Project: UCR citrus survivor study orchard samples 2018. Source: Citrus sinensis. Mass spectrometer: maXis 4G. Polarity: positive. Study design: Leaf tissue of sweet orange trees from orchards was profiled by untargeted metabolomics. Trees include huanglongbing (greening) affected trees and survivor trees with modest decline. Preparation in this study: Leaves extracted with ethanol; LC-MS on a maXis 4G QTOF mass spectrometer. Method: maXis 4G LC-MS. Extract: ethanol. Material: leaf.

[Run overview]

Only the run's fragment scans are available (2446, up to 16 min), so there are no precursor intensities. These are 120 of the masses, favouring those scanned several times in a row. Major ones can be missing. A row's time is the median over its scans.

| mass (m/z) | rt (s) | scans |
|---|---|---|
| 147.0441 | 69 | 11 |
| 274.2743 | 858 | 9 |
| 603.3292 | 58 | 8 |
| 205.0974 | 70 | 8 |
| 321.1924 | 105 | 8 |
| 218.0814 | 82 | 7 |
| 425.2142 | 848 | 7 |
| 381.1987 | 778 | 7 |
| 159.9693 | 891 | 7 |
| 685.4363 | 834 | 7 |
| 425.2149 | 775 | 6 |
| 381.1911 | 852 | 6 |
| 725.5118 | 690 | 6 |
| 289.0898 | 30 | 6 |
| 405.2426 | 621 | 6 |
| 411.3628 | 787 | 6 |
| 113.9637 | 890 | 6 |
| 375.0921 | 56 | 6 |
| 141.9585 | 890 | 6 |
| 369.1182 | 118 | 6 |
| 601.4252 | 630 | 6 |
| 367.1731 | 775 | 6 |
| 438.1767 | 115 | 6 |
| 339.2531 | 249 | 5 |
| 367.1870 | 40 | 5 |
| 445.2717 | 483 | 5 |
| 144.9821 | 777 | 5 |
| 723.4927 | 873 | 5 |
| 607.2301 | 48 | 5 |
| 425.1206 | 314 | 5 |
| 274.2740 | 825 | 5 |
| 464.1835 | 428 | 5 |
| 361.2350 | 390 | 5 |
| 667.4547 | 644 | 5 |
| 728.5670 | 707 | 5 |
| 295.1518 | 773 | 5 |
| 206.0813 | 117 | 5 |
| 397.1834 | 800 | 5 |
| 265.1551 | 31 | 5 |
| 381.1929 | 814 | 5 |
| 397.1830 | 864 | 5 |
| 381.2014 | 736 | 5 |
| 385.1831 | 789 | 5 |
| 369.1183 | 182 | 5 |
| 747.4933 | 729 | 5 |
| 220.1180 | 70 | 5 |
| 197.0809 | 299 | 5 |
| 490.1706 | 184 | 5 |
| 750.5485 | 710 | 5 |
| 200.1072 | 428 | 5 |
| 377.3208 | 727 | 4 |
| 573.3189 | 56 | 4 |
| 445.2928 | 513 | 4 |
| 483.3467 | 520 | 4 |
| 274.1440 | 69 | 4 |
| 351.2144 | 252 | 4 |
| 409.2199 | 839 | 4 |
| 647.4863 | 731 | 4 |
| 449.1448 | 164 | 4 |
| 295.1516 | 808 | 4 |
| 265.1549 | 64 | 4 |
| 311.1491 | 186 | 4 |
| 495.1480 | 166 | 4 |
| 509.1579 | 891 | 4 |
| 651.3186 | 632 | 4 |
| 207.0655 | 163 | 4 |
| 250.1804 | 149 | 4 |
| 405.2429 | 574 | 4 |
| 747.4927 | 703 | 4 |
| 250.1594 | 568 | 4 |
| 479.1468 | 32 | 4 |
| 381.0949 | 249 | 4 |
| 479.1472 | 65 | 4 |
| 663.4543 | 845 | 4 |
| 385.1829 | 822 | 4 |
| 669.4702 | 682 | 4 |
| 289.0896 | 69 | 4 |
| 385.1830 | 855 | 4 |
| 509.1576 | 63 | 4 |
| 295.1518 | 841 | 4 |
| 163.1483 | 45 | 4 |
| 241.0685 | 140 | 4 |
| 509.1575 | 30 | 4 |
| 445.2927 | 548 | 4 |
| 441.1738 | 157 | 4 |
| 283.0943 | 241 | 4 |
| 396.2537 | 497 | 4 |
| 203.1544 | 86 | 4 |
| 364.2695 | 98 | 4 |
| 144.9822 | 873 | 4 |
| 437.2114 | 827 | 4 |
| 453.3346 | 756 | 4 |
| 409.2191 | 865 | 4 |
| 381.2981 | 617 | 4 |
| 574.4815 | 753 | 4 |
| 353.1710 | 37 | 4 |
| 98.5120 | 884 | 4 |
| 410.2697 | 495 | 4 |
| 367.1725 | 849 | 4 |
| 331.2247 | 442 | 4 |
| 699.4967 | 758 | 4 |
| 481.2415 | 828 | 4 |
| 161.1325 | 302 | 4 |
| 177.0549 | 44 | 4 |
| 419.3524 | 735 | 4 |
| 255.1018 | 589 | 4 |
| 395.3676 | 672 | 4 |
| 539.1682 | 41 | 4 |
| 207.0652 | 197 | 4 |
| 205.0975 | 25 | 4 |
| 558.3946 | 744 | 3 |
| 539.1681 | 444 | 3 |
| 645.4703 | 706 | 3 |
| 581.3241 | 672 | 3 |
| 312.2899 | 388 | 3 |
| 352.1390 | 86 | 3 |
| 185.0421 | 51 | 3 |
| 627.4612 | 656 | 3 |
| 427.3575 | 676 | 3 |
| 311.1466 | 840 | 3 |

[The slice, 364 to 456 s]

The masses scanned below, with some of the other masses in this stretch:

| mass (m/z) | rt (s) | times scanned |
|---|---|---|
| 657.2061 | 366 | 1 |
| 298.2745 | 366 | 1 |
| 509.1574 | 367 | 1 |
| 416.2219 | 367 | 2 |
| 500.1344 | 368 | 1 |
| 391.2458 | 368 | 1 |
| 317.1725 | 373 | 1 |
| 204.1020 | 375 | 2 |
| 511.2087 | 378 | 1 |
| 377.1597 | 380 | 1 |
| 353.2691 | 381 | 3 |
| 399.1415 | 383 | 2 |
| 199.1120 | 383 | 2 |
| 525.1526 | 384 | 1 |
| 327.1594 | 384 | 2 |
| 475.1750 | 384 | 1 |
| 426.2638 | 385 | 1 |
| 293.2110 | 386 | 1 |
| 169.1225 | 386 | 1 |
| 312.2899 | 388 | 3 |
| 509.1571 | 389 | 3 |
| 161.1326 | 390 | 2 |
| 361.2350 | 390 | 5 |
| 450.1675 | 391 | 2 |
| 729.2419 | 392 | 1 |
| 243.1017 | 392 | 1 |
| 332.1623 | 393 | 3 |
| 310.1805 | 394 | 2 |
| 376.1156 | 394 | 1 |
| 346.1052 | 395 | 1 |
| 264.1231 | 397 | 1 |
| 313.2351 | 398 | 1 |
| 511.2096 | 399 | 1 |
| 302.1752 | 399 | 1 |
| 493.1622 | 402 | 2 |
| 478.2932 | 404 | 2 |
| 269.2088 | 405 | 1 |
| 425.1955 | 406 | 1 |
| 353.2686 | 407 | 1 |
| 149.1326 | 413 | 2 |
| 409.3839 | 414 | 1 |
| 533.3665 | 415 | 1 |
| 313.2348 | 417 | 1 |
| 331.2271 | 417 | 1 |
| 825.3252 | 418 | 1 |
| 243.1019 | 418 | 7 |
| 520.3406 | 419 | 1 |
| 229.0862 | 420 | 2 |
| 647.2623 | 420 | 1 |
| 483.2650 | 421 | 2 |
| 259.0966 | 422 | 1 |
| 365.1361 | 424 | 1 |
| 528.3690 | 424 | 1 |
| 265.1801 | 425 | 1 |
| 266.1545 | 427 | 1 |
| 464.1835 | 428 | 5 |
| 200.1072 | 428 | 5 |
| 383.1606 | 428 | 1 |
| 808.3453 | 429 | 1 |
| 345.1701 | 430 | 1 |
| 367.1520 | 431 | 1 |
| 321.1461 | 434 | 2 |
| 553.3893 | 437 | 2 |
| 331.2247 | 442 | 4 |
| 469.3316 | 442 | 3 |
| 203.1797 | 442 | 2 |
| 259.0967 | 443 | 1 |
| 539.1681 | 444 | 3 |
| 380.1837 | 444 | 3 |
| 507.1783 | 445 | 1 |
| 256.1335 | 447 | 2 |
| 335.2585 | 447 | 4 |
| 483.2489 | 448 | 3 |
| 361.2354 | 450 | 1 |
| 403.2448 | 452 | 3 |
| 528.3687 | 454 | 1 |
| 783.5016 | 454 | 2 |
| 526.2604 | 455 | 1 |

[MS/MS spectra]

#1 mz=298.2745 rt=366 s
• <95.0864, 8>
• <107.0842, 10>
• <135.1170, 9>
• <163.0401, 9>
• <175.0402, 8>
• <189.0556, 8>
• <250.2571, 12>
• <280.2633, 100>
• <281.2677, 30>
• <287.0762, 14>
The ion is C18H36NO2+.
Peak assignments:
95.0864 C7H11+
135.1170 C10H15+
280.2633 C18H34NO+ loss of H2O

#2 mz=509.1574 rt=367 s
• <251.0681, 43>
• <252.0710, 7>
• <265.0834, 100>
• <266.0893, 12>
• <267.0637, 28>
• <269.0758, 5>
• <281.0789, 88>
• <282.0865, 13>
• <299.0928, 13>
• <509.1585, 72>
Ion C29H26NaO7+, likely [M+Na]+ of C29H26O7; structure open.
Peak assignments:
251.0681 C14H12NaO3+
265.0834 C15H14NaO3+
267.0637 C14H12NaO4+
281.0789 C15H14NaO4+
282.0865 C15H15NaO4+•
509.1585 precursor

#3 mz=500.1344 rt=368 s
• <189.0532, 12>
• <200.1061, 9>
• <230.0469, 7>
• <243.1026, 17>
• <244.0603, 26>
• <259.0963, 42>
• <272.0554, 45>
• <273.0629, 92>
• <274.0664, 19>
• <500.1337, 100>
Ion C28H22NO8+, likely [M+H]+ of C28H21NO8; structure open.
Peak assignments:
243.1026 C15H15O3+
244.0603 C13H10NO4+
259.0963 C15H15O4+
272.0554 C14H10NO5+
273.0629 C14H11NO5+•
500.1337 precursor
Structure candidates for C28H21NO8 [M+H]+, most likely first:
COc1cc(O)c2c(=O)c3ccc(O)c(OC4=CC(C)(C)Oc5ccc6ccc(=O)oc6c54)c3[nH]c2c1 (in silico) (0.06)
Cn1c2cc(O)cc(O)c2c(=O)c2ccc3c(c21)OCC(C)(C=Cc1c(O)ccc2ccc(=O)oc12)O3 (in silico) (0.04)
something else (0.90)

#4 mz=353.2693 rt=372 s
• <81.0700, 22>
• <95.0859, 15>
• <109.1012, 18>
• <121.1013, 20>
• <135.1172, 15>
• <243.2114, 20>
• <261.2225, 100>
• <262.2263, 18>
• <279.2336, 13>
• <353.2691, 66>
Ion C21H37O4+, likely [M+H]+ of C21H36O4; structure open.
Peak assignments:
81.0700 C6H9+
95.0859 C7H11+
109.1012 C8H13+
121.1013 C9H13+
135.1172 C10H15+
243.2114 C18H27+
261.2225 C18H29O+ loss of C3H8O3
353.2691 precursor

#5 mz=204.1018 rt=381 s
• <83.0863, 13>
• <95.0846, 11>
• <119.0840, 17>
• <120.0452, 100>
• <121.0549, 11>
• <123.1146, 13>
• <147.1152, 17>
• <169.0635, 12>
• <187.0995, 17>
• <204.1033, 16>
The ion is C12H14NO2+.
Peak assignments:
83.0863 C6H11+
120.0452 C7H6NO+ loss of C5H8O
187.0995 C12H13NO+•
204.1033 precursor

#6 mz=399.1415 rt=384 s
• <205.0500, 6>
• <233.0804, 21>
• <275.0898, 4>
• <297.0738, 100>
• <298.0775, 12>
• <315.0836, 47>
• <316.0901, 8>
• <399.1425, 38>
Ion C20H24NaO7+, likely [M+Na]+ of C20H24O7; structure open. Class: Coumarins and derivatives.
Peak assignments:
205.0500 C11H9O4+
233.0804 C13H13O4+
275.0898 C13H16NaO5+
297.0738 C15H14NaO5+
315.0836 C15H16NaO6+ loss of C5H8O
399.1425 precursor

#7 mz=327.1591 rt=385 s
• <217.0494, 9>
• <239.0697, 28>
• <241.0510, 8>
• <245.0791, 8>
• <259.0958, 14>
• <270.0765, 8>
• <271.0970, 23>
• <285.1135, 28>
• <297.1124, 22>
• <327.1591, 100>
Ion C20H23O4+, likely [M+H]+ of C20H22O4; structure open.
Peak assignments:
217.0494 C12H9O4+
239.0697 C15H11O3+ loss of C5H12O
259.0958 C15H15O4+ loss of C5H8
271.0970 C16H15O4+ loss of C4H8
297.1124 C18H17O4+ loss of C2H6
327.1591 precursor
Structure candidates for C20H22O4 [M+H]+, most likely first:
Dentatin, C=CC(C)(C)c1c2c(c(OC)c3ccc(=O)oc13)C=CC(C)(C)O2 (0.29)
C=CC(C)(C)c1c(OC)c2c(c3ccc(=O)oc13)OC(C)(C)C=C2 (0.17)
something else (0.54)

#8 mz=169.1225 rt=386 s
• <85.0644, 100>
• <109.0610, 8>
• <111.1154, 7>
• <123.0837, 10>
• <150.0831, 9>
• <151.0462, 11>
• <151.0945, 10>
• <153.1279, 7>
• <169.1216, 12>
The ion is C10H17O2+.
Peak assignments:
85.0644 C5H9O+ loss of C5H8O
169.1216 precursor

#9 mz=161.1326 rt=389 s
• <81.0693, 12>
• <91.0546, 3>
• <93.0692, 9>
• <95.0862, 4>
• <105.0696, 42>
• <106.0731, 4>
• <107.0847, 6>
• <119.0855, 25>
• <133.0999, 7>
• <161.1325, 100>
The ion is C12H17+.
Peak assignments:
81.0693 C6H9+ loss of C6H8
91.0546 C7H7+ loss of C5H10
93.0692 C7H9+ loss of C5H8
95.0862 C7H11+ loss of C5H6
105.0696 C8H9+ loss of C4H8
107.0847 C8H11+ loss of C4H6
119.0855 C9H11+ loss of C3H6
161.1325 precursor

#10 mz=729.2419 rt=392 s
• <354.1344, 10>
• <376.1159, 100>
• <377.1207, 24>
The ion is C40H38N2NaO10+.
Peak assignments:
354.1344 C20H20NO5+
376.1159 C20H19NNaO5+

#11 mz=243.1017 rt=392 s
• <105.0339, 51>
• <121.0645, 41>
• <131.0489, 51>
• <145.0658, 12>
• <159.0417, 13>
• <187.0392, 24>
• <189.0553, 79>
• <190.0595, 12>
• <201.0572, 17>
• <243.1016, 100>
The ion is C15H15O3+.
Peak assignments:
105.0339 C7H5O+
121.0645 C8H9O+
131.0489 C9H7O+
145.0658 C10H9O+ loss of C5H6O2
187.0392 C11H7O3+ loss of C4H8
189.0553 C11H9O3+ loss of C4H6
243.1016 precursor
Structure candidates for C15H14O3 [M+H]+, most likely first:
7-methoxy-8-(3-methylcyclobut-2-en-1-yl)chromen-2-one, COc1ccc2ccc(=O)oc2c1C1C=C(C)C1 (0.06)
7-methoxy-8-[(1Z)-3-methylbuta-1,3-dienyl]chromen-2-one, C=C(C)C=Cc1c(OC)ccc2ccc(=O)oc12 (0.05)
something else (0.89)

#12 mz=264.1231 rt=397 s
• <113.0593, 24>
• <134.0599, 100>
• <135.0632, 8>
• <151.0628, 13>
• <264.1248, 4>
Ion C14H18NO4+, likely [M+H]+ of C14H17NO4; structure open.
Peak assignments:
113.0593 C6H9O2+
134.0599 C8H8NO+
151.0628 C8H9NO2+•
264.1248 precursor

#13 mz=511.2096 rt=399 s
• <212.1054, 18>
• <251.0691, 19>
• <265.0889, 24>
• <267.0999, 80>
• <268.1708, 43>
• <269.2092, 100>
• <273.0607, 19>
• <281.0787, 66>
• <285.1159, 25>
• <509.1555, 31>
The ion is C30H32NaO6+. This scan alone may not settle the call.

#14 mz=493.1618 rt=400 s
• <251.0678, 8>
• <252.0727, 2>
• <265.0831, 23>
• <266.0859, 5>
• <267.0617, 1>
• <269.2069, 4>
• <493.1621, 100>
Ion C29H26NaO6+, likely [M+Na]+ of C29H26O6; structure open.
Peak assignments:
251.0678 C14H12NaO3+
265.0831 C15H14NaO3+
493.1621 precursor

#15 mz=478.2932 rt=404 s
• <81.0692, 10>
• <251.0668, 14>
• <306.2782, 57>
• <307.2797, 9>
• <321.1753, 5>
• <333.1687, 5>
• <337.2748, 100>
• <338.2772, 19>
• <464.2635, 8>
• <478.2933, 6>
lysophosphatidylethanolamine; LPE 18:2; C23H44NO7P; [M+H]+. Double-bond position and branching are not determined.
Peak assignments:
81.0692 C6H9+
337.2748 C21H37O3+
478.2933 precursor

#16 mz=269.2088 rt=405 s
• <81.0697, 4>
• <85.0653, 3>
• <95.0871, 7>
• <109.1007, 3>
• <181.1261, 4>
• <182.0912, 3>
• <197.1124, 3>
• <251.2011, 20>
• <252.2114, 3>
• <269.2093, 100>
Best ion formula, uncertain: C14H30NaO3+. Another ion of the same compound would help confirm this.

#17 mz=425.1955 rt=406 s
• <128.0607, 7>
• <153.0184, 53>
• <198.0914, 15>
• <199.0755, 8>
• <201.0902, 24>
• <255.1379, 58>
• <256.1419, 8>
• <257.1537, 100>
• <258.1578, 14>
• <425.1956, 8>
Ion C25H29O6+, likely [M+H]+ of C25H28O6; structure open.
Peak assignments:
153.0184 C7H5O4+
199.0755 C13H11O2+
201.0902 C13H13O2+
255.1379 C17H19O2+
257.1537 C17H21O2+
Structure candidates for C25H28O6 [M+H]+, most likely first:
Sigmoidin A, CC(C)=CCc1cc(C2CC(=O)c3c(O)cc(O)cc3O2)c(CC=C(C)C)c(O)c1O (0.27)
C=C(C)CCc1cc(C=CC(=O)c2c(O)cc(O)cc2O)c(CCC(=C)C)c(O)c1O (0.08)
something else (0.65)

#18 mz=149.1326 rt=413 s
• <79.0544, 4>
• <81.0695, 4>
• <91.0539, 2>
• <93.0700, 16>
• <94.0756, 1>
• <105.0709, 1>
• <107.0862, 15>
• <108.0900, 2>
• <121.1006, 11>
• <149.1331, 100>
The ion is C11H17+.
Peak assignments:
79.0544 C6H7+ loss of C5H10
81.0695 C6H9+ loss of C5H8
91.0539 C7H7+ loss of C4H10
93.0700 C7H9+ loss of C4H8
105.0709 C8H9+ loss of C3H8
107.0862 C8H11+ loss of C3H6
121.1006 C9H13+ loss of C2H4
149.1331 precursor
Structure candidates for C11H18O [M+H-H2O]+, most likely first:
2-(4-methylcyclohex-3-en-1-yl)but-3-en-2-ol, C=CC(C)(O)C1CC=C(C)CC1 (0.23)
Nopol, CC1(C)C2CC=C(CCO)C1C2 (0.21)
2,5,5-trimethyl-6-methylidenebicyclo[2.2.1]heptan-2-ol, C=C1C2CC(CC2(C)O)C1(C)C (0.14)
something else (0.42)

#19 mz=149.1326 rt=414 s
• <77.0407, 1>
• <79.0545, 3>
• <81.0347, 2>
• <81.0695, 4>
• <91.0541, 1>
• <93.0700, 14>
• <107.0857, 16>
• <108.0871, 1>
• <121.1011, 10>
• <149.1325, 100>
The ion is C11H17+.
Peak assignments:
79.0545 C6H7+ loss of C5H10
81.0695 C6H9+ loss of C5H8
91.0541 C7H7+ loss of C4H10
93.0700 C7H9+ loss of C4H8
107.0857 C8H11+ loss of C3H6
121.1011 C9H13+ loss of C2H4
149.1325 precursor

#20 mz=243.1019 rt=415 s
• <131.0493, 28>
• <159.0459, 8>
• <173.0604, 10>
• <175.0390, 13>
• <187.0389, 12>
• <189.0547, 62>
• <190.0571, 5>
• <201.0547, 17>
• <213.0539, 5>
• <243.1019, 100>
The ion is C15H15O3+.
Peak assignments:
131.0493 C9H7O+
173.0604 C11H9O2+ loss of C4H6O
175.0390 C10H7O3+ loss of C5H8
187.0389 C11H7O3+ loss of C4H8
189.0547 C11H9O3+ loss of C4H6
201.0547 C12H9O3+ loss of C3H6
213.0539 C13H9O3+ loss of C2H6
243.1019 precursor

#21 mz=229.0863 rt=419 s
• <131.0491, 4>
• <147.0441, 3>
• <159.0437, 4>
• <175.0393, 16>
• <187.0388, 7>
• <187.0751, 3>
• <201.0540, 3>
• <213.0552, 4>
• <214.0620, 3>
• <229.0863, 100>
The ion is C14H13O3+.
Peak assignments:
131.0491 C9H7O+ loss of C5H6O2
147.0441 C9H7O2+ loss of C5H6O
159.0437 C10H7O2+ loss of C4H6O
175.0393 C10H7O3+ loss of C4H6
187.0388 C11H7O3+ loss of C3H6
187.0751 C12H11O2+ loss of C2H2O
201.0540 C12H9O3+ loss of C2H4
213.0552 C13H9O3+ loss of CH4
214.0620 C13H10O3+•
229.0863 precursor

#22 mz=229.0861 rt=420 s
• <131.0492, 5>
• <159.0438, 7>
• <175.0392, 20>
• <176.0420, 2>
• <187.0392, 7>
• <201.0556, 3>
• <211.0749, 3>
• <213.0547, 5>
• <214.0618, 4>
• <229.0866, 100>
The ion is C14H13O3+.
Peak assignments:
131.0492 C9H7O+ loss of C5H6O2
159.0438 C10H7O2+ loss of C4H6O
175.0392 C10H7O3+ loss of C4H6
187.0392 C11H7O3+ loss of C3H6
201.0556 C12H9O3+ loss of C2H4
211.0749 C14H11O2+ loss of H2O
213.0547 C13H9O3+ loss of CH4
214.0618 C13H10O3+•
229.0866 precursor

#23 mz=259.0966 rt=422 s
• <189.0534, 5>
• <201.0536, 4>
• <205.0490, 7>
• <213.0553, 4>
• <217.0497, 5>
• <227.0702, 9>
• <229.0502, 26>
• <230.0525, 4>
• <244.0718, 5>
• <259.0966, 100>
Ion C15H15O4+, likely [M+H]+ of C15H14O4; structure open.
Peak assignments:
205.0490 C11H9O4+ loss of C4H6
213.0553 C13H9O3+ loss of C2H6O
217.0497 C12H9O4+ loss of C3H6
227.0702 C14H11O3+ loss of CH4O
229.0502 C13H9O4+ loss of C2H6
259.0966 precursor
Structure candidates for C15H14O4 [M+H]+, most likely first:
Xanthoxyletin, COc1c2c(cc3oc(=O)ccc13)OC(C)(C)C=C2 (0.24)
5-Methoxyseselin, COc1cc2c(c3oc(=O)ccc13)C=CC(C)(C)O2 (0.07)
something else (0.69)

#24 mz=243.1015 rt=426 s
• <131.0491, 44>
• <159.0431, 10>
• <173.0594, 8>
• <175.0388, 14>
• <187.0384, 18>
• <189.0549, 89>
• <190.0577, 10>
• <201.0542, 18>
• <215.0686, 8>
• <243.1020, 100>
The ion is C15H15O3+. Class: Coumarins and derivatives.
Peak assignments:
131.0491 C9H7O+
173.0594 C11H9O2+ loss of C4H6O
175.0388 C10H7O3+ loss of C5H8
187.0384 C11H7O3+ loss of C4H8
189.0549 C11H9O3+ loss of C4H6
201.0542 C12H9O3+ loss of C3H6
243.1020 precursor

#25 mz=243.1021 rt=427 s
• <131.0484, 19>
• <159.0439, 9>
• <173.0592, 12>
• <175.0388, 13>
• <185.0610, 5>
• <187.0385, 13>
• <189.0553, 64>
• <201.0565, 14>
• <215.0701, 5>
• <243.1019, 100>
The ion is C15H15O3+.
Peak assignments:
131.0484 C9H7O+
159.0439 C10H7O2+ loss of C5H8O
173.0592 C11H9O2+ loss of C4H6O
175.0388 C10H7O3+ loss of C5H8
187.0385 C11H7O3+ loss of C4H8
189.0553 C11H9O3+ loss of C4H6
215.0701 C13H11O3+ loss of C2H4
243.1019 precursor

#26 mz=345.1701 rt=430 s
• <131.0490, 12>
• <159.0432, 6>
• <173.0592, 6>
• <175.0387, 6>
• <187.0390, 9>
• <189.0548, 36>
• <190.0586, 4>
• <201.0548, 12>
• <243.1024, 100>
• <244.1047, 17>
Ion C20H25O5+, likely [M+H]+ of C20H24O5; structure open.
Peak assignments:
131.0490 C9H7O+
159.0432 C10H7O2+
173.0592 C11H9O2+
175.0387 C10H7O3+
187.0390 C11H7O3+
189.0548 C11H9O3+
201.0548 C12H9O3+
243.1024 C15H15O3+
Structure candidates for C20H24O5 [M+H]+, most likely first:
C=C(C)C(COC(=O)CC(C)C)c1c(OC)ccc2ccc(=O)oc12 (0.07)
COc1ccc2ccc(=O)oc2c1CC=C(C)COC(=O)CC(C)C (0.05)
something else (0.88)

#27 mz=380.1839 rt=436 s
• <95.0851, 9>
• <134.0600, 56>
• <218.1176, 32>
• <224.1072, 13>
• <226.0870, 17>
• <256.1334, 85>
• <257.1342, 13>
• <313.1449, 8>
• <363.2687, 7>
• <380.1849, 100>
Ion C21H27NNaO4+, likely [M+Na]+ of C21H27NO4; structure open.
Peak assignments:
95.0851 C7H11+
134.0600 C8H8NO+
218.1176 C13H16NO2+
224.1072 C15H14NO+
226.0870 C14H12NO2+
256.1334 C16H18NO2+
380.1849 precursor
Structure candidates for C21H27NO4 [M+Na]+, most likely first:
C=C(C)C(Cc1c(OC)c2ccccc2n(C)c1=O)OC(=O)CC(C)C (in silico) (0.09)
CCCCC(=O)OC1C=CC23CCN(C)c4ccc(OC)c(c42)OC3C1 (0.08)
something else (0.83)

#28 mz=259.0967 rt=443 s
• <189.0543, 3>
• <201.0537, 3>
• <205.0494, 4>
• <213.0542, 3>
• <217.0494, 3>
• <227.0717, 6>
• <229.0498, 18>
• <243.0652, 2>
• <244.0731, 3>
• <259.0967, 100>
Ion C15H15O4+, likely [M+H]+ of C15H14O4; structure open.
Peak assignments:
189.0543 C11H9O3+ loss of C4H6O
205.0494 C11H9O4+ loss of C4H6
213.0542 C13H9O3+ loss of C2H6O
217.0494 C12H9O4+ loss of C3H6
229.0498 C13H9O4+ loss of C2H6
243.0652 C14H11O4+ loss of CH4
244.0731 C14H12O4+•
259.0967 precursor
Structure candidates for C15H14O4 [M+H]+, most likely first:
Xanthoxyletin, COc1c2c(cc3oc(=O)ccc13)OC(C)(C)C=C2 (0.24)
5-Methoxyseselin, COc1cc2c(c3oc(=O)ccc13)C=CC(C)(C)O2 (0.07)
something else (0.69)

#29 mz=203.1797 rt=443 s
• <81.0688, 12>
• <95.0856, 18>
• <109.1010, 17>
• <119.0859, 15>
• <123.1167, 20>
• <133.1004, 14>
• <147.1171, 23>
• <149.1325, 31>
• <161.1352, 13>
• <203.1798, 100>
The ion is C15H23+.
Peak assignments:
95.0856 C7H11+
109.1010 C8H13+ loss of C7H10
119.0859 C9H11+ loss of C6H12
123.1167 C9H15+ loss of C6H8
133.1004 C10H13+ loss of C5H10
147.1171 C11H15+ loss of C4H8
149.1325 C11H17+ loss of C4H6
203.1798 precursor

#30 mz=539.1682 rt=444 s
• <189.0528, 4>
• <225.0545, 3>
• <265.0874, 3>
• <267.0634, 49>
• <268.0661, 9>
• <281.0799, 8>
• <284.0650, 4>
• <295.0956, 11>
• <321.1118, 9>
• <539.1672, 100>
Ion C30H28NaO8+, likely [M+Na]+ of C30H28O8; structure open.
Peak assignments:
189.0528 C9H10NaO3+
225.0545 C14H9O3+
267.0634 C14H12NaO4+
321.1118 C20H17O4+
539.1672 precursor

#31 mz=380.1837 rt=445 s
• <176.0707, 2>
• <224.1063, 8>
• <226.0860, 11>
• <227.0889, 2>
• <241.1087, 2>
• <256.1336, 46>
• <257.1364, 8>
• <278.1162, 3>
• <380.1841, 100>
Ion C21H27NNaO4+, likely [M+Na]+ of C21H27NO4; structure open.
Peak assignments:
176.0707 C10H10NO2+
224.1063 C15H14NO+
226.0860 C14H12NO2+
256.1336 C16H18NO2+
278.1162 C16H17NNaO2+
380.1841 precursor

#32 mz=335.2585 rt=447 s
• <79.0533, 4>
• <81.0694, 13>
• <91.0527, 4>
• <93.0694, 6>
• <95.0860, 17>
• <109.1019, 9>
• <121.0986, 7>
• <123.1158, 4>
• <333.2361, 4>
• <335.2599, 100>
The ion is C21H35O3+.
Peak assignments:
81.0694 C6H9+
93.0694 C7H9+
95.0860 C7H11+
109.1019 C8H13+
335.2599 precursor
Structure candidates for C21H34O3 [M+H]+, most likely first:
COC(=O)C1(C)CCCC2(C)C3CCC4(C)CC3(CCO4)CCC12 (0.08)
COC(=O)C1(C)CCCC2(C)C3CCC4CC3(CCC12)CC4CO (0.04)
something else (0.88)

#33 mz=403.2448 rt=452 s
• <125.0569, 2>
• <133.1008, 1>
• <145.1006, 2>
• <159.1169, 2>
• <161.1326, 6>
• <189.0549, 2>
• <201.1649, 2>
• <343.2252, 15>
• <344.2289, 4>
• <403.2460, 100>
Ion C22H36NaO5+, likely [M+Na]+ of C22H36O5; structure open. Class: Prenol lipids.
Peak assignments:
125.0569 C5H10NaO2+
133.1008 C10H13+
145.1006 C11H13+
159.1169 C12H15+
161.1326 C12H17+
189.0549 C11H9O3+
343.2252 C20H32NaO3+ loss of C2H4O2
403.2460 precursor

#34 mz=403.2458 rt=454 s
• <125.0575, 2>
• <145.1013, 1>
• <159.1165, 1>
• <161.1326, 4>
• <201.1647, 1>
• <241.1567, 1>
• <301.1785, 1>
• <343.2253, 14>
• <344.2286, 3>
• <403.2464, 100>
Ion C22H36NaO5+, likely [M+Na]+ of C22H36O5; structure open.
Peak assignments:
125.0575 C5H10NaO2+
145.1013 C11H13+
159.1165 C12H15+
161.1326 C12H17+
201.1647 C15H21+
241.1567 C15H22NaO+
301.1785 C17H26NaO3+
343.2253 C20H32NaO3+ loss of C2H4O2
403.2464 precursor

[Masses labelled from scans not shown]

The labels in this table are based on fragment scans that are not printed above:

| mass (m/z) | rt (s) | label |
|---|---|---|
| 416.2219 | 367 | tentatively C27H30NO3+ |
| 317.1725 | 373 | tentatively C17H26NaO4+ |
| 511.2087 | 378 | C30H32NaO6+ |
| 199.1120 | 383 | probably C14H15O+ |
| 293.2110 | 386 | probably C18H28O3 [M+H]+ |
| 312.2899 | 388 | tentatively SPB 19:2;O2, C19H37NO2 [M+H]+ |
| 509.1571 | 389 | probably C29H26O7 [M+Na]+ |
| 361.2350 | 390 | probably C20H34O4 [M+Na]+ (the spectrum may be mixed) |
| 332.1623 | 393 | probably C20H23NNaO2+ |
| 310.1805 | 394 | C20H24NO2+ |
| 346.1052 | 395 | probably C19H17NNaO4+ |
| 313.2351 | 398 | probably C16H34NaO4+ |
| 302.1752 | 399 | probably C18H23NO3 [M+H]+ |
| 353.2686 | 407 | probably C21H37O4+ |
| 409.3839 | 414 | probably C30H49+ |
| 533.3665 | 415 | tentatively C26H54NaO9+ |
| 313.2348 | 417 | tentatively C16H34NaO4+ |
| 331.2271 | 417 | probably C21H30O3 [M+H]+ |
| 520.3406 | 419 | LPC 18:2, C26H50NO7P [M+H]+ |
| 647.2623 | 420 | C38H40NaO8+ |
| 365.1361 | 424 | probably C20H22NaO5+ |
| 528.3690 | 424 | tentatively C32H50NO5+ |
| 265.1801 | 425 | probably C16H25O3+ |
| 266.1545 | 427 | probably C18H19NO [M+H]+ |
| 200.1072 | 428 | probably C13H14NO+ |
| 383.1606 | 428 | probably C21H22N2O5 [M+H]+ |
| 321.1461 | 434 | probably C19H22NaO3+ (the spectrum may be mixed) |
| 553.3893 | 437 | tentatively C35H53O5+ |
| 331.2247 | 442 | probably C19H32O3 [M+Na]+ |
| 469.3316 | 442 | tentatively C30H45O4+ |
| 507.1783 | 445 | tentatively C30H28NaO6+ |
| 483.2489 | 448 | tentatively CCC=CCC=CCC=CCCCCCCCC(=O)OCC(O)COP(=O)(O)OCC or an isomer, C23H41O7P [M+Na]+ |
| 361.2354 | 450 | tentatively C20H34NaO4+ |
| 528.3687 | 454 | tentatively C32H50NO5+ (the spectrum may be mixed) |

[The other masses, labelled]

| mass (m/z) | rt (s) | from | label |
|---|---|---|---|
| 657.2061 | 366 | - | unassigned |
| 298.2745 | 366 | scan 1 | C18H36NO2+ |
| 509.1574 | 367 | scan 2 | probably C29H26O7 [M+Na]+ |
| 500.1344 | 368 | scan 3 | probably C28H21NO8 [M+H]+ |
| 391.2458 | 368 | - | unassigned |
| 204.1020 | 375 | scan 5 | C12H14NO2+ |
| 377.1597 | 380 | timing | probably [M+H]+ of the molecule that gives 399.1415 (C20H24O7) |
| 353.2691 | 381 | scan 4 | probably C21H36O4 [M+H]+ |
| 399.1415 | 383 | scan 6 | probably C20H24O7 [M+Na]+ |
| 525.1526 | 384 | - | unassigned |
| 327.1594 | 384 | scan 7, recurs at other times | probably C20H22O4 [M+H]+ (perhaps background, or a peak's tail) |
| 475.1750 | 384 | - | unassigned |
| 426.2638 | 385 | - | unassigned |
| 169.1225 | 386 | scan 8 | C10H17O2+ |
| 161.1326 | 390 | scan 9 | C12H17+ |
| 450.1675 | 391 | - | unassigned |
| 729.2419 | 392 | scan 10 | C40H38N2NaO10+ |
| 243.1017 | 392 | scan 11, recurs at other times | C15H15O3+ (perhaps background, or a peak's tail) |
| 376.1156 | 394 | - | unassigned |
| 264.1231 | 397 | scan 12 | probably C14H17NO4 [M+H]+ |
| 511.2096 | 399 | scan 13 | probably C30H32NaO6+ |
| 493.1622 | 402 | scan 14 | probably C29H26O6 [M+Na]+ |
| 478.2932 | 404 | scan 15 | LPE 18:2, C23H44NO7P [M+H]+ |
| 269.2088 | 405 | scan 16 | tentatively C14H30NaO3+ |
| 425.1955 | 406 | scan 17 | probably C25H28O6 [M+H]+ |
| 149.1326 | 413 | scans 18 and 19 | C11H17+ |
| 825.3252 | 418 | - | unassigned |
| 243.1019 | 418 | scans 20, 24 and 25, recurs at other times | C15H15O3+ (perhaps background, or a peak's tail) |
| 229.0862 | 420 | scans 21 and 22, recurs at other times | C14H13O3+ (perhaps background, or a peak's tail) |
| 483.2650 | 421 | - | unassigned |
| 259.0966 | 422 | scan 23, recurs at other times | probably C15H14O4 [M+H]+ (perhaps background, or a peak's tail) |
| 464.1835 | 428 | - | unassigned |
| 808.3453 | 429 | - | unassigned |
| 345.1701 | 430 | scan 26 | probably C20H24O5 [M+H]+ |
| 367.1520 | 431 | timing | probably [M+Na]+ of the molecule that gives 345.1701 (C20H24O5) |
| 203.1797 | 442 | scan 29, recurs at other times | C15H23+ (perhaps background, or a peak's tail) |
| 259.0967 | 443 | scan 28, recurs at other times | probably C15H14O4 [M+H]+ (perhaps background, or a peak's tail) |
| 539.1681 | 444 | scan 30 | probably C30H28O8 [M+Na]+ |
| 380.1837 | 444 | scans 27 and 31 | probably C21H27NO4 [M+Na]+ |
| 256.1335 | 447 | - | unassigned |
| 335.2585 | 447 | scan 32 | C21H35O3+ |
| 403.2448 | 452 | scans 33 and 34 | probably C22H36O5 [M+Na]+ |
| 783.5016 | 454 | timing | probably [2M+Na]+ of the molecule that gives 403.2448 (C22H36O5) |
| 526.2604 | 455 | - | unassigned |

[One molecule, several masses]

- At 383 s, 2 masses probably come from one molecule, C20H24O7: 399.1415 [M+Na]+ and 377.1597 [M+H]+.
- At 430 s, 2 masses probably come from one molecule, C20H24O5: 345.1701 [M+H]+ and 367.1520 [M+Na]+.
- At 452 s, 2 masses probably come from one molecule, C22H36O5: 403.2448 [M+Na]+ and 783.5016 [2M+Na]+.